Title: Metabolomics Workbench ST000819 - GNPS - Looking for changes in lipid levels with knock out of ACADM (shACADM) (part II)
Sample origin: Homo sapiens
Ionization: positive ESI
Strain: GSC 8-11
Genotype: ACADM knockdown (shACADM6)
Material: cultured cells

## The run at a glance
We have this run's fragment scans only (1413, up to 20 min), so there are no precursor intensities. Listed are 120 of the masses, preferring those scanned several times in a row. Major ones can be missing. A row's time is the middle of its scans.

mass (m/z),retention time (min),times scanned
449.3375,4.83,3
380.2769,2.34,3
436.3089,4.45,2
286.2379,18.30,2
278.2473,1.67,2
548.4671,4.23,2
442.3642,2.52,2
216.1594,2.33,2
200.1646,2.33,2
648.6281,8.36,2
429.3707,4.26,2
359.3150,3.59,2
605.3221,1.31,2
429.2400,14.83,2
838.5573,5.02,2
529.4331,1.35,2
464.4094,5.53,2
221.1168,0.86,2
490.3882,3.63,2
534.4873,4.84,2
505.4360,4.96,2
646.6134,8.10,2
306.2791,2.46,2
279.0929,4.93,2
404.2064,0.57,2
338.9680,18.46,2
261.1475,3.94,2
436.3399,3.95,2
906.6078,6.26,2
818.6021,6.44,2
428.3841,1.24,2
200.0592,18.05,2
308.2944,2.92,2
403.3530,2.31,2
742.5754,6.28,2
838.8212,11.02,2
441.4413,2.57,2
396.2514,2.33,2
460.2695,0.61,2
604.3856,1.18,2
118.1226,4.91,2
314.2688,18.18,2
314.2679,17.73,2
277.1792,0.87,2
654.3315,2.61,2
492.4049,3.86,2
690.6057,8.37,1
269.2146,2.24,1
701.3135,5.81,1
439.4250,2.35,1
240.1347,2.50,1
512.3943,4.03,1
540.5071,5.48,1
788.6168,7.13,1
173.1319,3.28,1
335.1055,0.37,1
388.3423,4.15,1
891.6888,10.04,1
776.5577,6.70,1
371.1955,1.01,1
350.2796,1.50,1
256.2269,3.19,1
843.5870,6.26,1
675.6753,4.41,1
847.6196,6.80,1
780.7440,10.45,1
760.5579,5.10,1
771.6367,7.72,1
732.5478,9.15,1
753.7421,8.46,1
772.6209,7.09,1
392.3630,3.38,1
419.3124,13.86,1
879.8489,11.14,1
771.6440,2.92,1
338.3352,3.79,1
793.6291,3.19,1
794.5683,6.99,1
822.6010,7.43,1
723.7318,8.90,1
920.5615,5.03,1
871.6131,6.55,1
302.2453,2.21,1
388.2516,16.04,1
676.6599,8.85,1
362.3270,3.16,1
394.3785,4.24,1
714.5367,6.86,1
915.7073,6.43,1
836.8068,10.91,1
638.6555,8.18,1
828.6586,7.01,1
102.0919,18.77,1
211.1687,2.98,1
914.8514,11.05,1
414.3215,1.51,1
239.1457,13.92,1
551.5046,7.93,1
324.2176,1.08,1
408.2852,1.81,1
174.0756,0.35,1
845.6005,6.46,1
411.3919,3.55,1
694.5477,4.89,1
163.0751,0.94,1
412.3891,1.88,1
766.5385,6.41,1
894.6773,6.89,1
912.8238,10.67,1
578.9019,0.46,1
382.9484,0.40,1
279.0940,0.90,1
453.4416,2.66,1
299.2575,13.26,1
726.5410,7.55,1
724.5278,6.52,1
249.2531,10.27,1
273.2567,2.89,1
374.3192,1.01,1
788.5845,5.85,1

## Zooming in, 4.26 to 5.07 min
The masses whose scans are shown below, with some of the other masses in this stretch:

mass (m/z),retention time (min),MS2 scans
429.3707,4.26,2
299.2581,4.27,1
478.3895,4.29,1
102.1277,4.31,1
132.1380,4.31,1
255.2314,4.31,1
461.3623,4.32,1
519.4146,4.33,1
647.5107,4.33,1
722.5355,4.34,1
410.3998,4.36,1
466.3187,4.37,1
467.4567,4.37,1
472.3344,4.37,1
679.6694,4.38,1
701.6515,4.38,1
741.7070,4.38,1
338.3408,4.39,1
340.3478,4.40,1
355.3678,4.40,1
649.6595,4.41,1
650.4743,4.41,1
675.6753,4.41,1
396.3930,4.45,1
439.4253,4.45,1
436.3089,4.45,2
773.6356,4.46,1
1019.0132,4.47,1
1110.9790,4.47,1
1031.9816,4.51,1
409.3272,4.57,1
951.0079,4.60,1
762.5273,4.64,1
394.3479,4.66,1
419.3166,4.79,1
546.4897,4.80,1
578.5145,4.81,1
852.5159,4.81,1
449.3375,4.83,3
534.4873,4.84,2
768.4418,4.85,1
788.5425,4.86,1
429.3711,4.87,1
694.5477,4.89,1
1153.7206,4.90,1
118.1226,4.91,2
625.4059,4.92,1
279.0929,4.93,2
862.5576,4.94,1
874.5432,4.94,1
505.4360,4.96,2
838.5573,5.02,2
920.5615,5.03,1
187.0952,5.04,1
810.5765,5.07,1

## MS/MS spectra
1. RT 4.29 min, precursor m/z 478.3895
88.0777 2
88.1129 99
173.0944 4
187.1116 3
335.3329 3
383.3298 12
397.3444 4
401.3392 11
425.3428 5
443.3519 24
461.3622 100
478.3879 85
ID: Tentative composition C29H52NO4+.
Annotated peaks:
- 88.1129 C5H14N+
- 383.3298 C27H43O+
- 401.3392 C27H45O2+ (C2H7NO2 lost)
- 425.3428 C29H45O2+ (2 H2O + NH3 lost)
- 443.3519 C29H47O3+ (H2O + NH3 lost)
- 461.3622 C29H49O4+ (NH3 lost)
- 478.3879 C29H52NO4+ (precursor)

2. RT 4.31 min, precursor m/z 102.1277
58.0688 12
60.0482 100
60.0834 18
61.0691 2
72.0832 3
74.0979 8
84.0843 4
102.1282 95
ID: Tentative composition C6H16N+.

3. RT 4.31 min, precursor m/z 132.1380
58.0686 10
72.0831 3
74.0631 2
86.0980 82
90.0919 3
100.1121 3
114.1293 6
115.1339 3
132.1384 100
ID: Tentative composition C7H18NO+. This spectrum alone may not be enough to confirm it.

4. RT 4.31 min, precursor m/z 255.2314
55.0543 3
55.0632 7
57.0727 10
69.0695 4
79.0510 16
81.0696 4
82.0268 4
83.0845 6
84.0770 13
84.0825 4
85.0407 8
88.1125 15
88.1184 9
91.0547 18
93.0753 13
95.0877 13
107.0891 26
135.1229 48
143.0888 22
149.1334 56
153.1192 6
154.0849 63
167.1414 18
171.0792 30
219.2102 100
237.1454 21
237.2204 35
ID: C16H31O2+; most likely C16H30O2 as [M+H]+. No structure assigned.

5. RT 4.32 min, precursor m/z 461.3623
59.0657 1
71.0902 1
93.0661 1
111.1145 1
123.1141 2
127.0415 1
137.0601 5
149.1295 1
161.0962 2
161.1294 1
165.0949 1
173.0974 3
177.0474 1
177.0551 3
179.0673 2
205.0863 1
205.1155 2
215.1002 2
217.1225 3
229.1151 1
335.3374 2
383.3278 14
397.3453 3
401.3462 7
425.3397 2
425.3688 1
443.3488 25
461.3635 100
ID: Tentative composition C29H49O4+.

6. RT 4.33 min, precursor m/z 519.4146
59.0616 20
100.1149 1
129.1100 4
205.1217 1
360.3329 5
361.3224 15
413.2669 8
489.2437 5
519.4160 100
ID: Tentative composition C31H55N2O4+. Another ion of the same compound would help confirm this.

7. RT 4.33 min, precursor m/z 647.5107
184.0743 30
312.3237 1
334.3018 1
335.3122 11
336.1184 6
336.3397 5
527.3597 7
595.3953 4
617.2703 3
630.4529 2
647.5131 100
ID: [M+H]+ of SM 30:1;O2, C35H71N2O6P (rule-based lipid annotation). Sum composition; the individual chains are not resolved.
Annotated peaks:
- 184.0743 C5H15NO4P+
- 647.5131 C35H72N2O6P+ (precursor)

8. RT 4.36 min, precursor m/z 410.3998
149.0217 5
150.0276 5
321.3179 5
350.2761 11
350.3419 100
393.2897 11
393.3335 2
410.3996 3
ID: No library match. Ranked ion formulas (unconfirmed): C26H52NO2+, score 0.47.

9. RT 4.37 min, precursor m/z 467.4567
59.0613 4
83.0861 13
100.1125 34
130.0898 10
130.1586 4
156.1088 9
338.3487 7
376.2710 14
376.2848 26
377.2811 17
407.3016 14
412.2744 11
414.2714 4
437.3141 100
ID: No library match. No confident formula. Low-mass fragments fit 100.1125 C6H14N+, 83.0861 C6H11+.

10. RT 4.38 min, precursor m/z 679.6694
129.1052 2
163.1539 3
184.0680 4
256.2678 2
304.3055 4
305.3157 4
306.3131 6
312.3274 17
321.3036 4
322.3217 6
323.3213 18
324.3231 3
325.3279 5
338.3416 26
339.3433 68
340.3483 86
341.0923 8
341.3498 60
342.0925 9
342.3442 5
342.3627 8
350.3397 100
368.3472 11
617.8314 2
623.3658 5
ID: Tentative composition C43H87N2O3+. A better scan would help confirm this.

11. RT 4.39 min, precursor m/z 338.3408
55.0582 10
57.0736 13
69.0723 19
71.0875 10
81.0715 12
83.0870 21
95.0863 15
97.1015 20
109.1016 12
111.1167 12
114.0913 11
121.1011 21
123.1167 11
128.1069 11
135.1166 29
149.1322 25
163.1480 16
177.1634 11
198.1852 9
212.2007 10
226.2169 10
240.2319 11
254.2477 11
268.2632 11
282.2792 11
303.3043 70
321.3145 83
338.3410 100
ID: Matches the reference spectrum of FA 22:1 amide: C22H43NO, ion [M+H]+.
Annotated peaks:
- 95.0863 C7H11+
- 97.1015 C7H13+
- 109.1016 C8H13+
- 111.1167 C8H15+
- 114.0913 C6H12NO+
- 121.1011 C9H13+
- 123.1167 C9H15+
- 128.1069 C7H14NO+
- 135.1166 C10H15+
- 149.1322 C11H17+
- 163.1480 C12H19+
- 177.1634 C13H21+
- 198.1852 C12H24NO+ (C10H20 lost)
- 212.2007 C13H26NO+ (C9H18 lost)
- 226.2169 C14H28NO+ (C8H16 lost)
- 240.2319 C15H30NO+ (C7H14 lost)
- 254.2477 C16H32NO+ (C6H12 lost)
- 303.3043 C22H39+ (H2O + NH3 lost)
- 321.3145 C22H41O+ (NH3 lost)
- 338.3410 C22H44NO+ (precursor)

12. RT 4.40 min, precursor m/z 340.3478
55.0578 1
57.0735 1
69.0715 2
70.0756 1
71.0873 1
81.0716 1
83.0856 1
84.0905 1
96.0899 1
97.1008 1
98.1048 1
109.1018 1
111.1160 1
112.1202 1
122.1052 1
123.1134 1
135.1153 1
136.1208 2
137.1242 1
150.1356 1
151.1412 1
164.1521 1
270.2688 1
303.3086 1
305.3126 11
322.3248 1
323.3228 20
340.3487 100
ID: Tentative composition C22H44NO+. The selected precursor is its M+2 isotope peak.

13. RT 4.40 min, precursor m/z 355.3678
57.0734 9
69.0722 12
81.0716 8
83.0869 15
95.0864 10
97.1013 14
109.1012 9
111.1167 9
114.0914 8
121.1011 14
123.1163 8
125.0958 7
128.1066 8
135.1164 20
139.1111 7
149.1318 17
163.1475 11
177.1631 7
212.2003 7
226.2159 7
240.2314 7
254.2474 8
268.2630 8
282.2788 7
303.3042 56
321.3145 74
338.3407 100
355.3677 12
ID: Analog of FA 22:1 amide; mass difference +17.0265, +H3N. (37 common, 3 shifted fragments) Ion formula C22H47N2O+. The link is tentative.
Annotated peaks:
- 95.0864 C7H11+
- 97.1013 C7H13+
- 109.1012 C8H13+
- 111.1167 C8H15+
- 114.0914 C6H12NO+
- 121.1011 C9H13+
- 123.1163 C9H15+
- 125.0958 C8H13O+
- 128.1066 C7H14NO+
- 135.1164 C10H15+
- 139.1111 C9H15O+
- 149.1318 C11H17+
- 163.1475 C12H19+
- 177.1631 C13H21+
- 212.2003 C13H26NO+ (C9H21N lost)
- 226.2159 C14H28NO+ (C8H19N lost)
- 240.2314 C15H30NO+ (C7H17N lost)
- 254.2474 C16H32NO+ (C6H15N lost)
- 268.2630 C17H34NO+ (C5H13N lost)
- 338.3407 C22H44NO+ (NH3 lost)
- 355.3677 C22H47N2O+ (precursor)

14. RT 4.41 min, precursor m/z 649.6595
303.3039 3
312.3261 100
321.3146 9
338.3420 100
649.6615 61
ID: Tentative composition C42H85N2O2+.
Annotated peaks:
- 312.3261 C20H42NO+
- 321.3146 C22H41O+
- 338.3420 C22H44NO+
- 649.6615 C42H85N2O2+ (precursor)

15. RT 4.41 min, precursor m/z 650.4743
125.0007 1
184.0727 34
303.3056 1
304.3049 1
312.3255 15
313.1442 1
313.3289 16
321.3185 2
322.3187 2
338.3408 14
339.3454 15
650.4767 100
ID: phosphatidylcholine; PC 26:0; C34H68NO8P; [M+H]+.
Annotated peaks:
- 184.0727 C5H15NO4P+
- 312.3255 C20H42NO+
- 338.3408 C22H44NO+
- 650.4767 C34H69NO8P+ (precursor)

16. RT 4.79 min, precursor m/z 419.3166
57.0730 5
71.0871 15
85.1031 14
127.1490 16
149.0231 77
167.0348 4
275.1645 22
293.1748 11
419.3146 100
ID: Composition C26H43O4+; not identified further. Likely class: Benzene and substituted derivatives.
Annotated peaks:
- 127.1490 C9H19+
- 149.0231 C8H5O3+
- 167.0348 C8H7O4+
- 275.1645 C17H23O3+ (C9H20O lost)
- 293.1748 C17H25O4+ (C9H18 lost)
- 419.3146 C26H43O4+ (precursor)

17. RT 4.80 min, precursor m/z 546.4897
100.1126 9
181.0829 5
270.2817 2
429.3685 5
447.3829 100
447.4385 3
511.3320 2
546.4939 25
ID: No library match. Ranked ion formulas (unconfirmed): C35H64NO3+, score 0.48. Low-mass fragments fit 100.1126 C6H14N+.

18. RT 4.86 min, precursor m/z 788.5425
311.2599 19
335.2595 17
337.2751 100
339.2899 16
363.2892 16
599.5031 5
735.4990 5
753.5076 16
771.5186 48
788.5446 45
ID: C42H79NO10P+; most likely C42H75O10P as [M+NH4]+. No structure assigned.
Annotated peaks:
- 311.2599 C19H35O3+
- 335.2595 C21H35O3+
- 337.2751 C21H37O3+
- 339.2899 C21H39O3+
- 363.2892 C23H39O3+
- 599.5031 C39H67O4+
- 735.4990 C42H72O8P+ (2 H2O + NH3 lost)
- 753.5076 C42H74O9P+ (H2O + NH3 lost)
- 771.5186 C42H76O10P+ (NH3 lost)
- 788.5446 C42H79NO10P+ (precursor)

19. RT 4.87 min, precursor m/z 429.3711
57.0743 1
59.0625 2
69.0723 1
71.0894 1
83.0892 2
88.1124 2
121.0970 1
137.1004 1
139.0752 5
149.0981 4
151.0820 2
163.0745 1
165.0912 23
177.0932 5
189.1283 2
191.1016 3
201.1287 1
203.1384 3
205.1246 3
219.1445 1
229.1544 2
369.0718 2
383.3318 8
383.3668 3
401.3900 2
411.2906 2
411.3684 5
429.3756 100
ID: Composition C29H49O2+; not identified further.
Annotated peaks:
- 139.0752 C8H11O2+
- 163.0745 C10H11O2+
- 165.0912 C10H13O2+
- 189.1283 C13H17O+
- 383.3318 C27H43O+ (C2H6O lost)
- 383.3668 C28H47+ (CH2O2 lost)
- 429.3756 C29H49O2+ (precursor)

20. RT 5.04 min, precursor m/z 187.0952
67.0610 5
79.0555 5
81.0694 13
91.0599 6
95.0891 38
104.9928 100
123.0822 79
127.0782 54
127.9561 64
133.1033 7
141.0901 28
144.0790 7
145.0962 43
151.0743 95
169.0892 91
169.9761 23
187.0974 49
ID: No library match. No confident formula. Losses from the precursor: 2 H2O to 151.0743, CH2O2 to 141.0901. Low-mass fragments fit 81.0694 C6H9+.

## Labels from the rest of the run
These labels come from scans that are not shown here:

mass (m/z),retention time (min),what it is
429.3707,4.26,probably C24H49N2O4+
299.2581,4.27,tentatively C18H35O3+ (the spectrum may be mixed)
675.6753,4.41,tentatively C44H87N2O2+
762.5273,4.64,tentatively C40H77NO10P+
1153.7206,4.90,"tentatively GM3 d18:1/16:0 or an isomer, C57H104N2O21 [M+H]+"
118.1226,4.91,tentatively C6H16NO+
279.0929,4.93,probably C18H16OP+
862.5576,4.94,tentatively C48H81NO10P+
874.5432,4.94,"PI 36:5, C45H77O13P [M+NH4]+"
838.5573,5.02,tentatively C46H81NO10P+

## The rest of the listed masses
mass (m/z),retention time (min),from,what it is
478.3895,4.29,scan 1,tentatively C29H52NO4+
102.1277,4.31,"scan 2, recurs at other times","tentatively C6H16N+ (perhaps background, or a peak's tail)"
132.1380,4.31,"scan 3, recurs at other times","tentatively C7H18NO+ (perhaps background, or a peak's tail)"
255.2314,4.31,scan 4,probably C16H30O2 [M+H]+
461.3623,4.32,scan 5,tentatively C29H49O4+
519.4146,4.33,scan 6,tentatively C31H55N2O4+
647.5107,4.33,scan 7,"SM 30:1;O2, C35H71N2O6P [M+H]+"
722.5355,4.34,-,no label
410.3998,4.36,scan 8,no label
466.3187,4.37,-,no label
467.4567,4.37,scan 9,no label
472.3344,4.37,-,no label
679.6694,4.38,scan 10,tentatively C43H87N2O3+
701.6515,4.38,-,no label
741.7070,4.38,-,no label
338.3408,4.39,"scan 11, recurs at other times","putatively FA 22:1 amide, C22H43NO [M+H]+, usually a lab contaminant (perhaps background, or a peak's tail)"
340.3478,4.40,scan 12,perhaps an isotope peak of C22H44NO+
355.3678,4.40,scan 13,C22H47N2O+
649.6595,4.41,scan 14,tentatively C42H85N2O2+
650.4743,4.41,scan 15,"PC 26:0, C34H68NO8P [M+H]+"
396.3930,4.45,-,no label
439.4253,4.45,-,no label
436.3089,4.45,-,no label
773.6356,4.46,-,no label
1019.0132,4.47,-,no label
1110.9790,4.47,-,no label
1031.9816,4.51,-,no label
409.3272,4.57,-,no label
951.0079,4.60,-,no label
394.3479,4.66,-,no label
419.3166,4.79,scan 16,C26H43O4+
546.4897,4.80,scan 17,no label
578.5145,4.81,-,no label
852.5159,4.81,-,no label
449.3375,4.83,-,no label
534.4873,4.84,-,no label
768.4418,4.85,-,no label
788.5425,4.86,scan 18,probably C42H75O10P [M+NH4]+
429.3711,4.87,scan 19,C29H49O2+
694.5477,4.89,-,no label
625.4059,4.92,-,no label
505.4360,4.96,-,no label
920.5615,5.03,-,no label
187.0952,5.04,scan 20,no label
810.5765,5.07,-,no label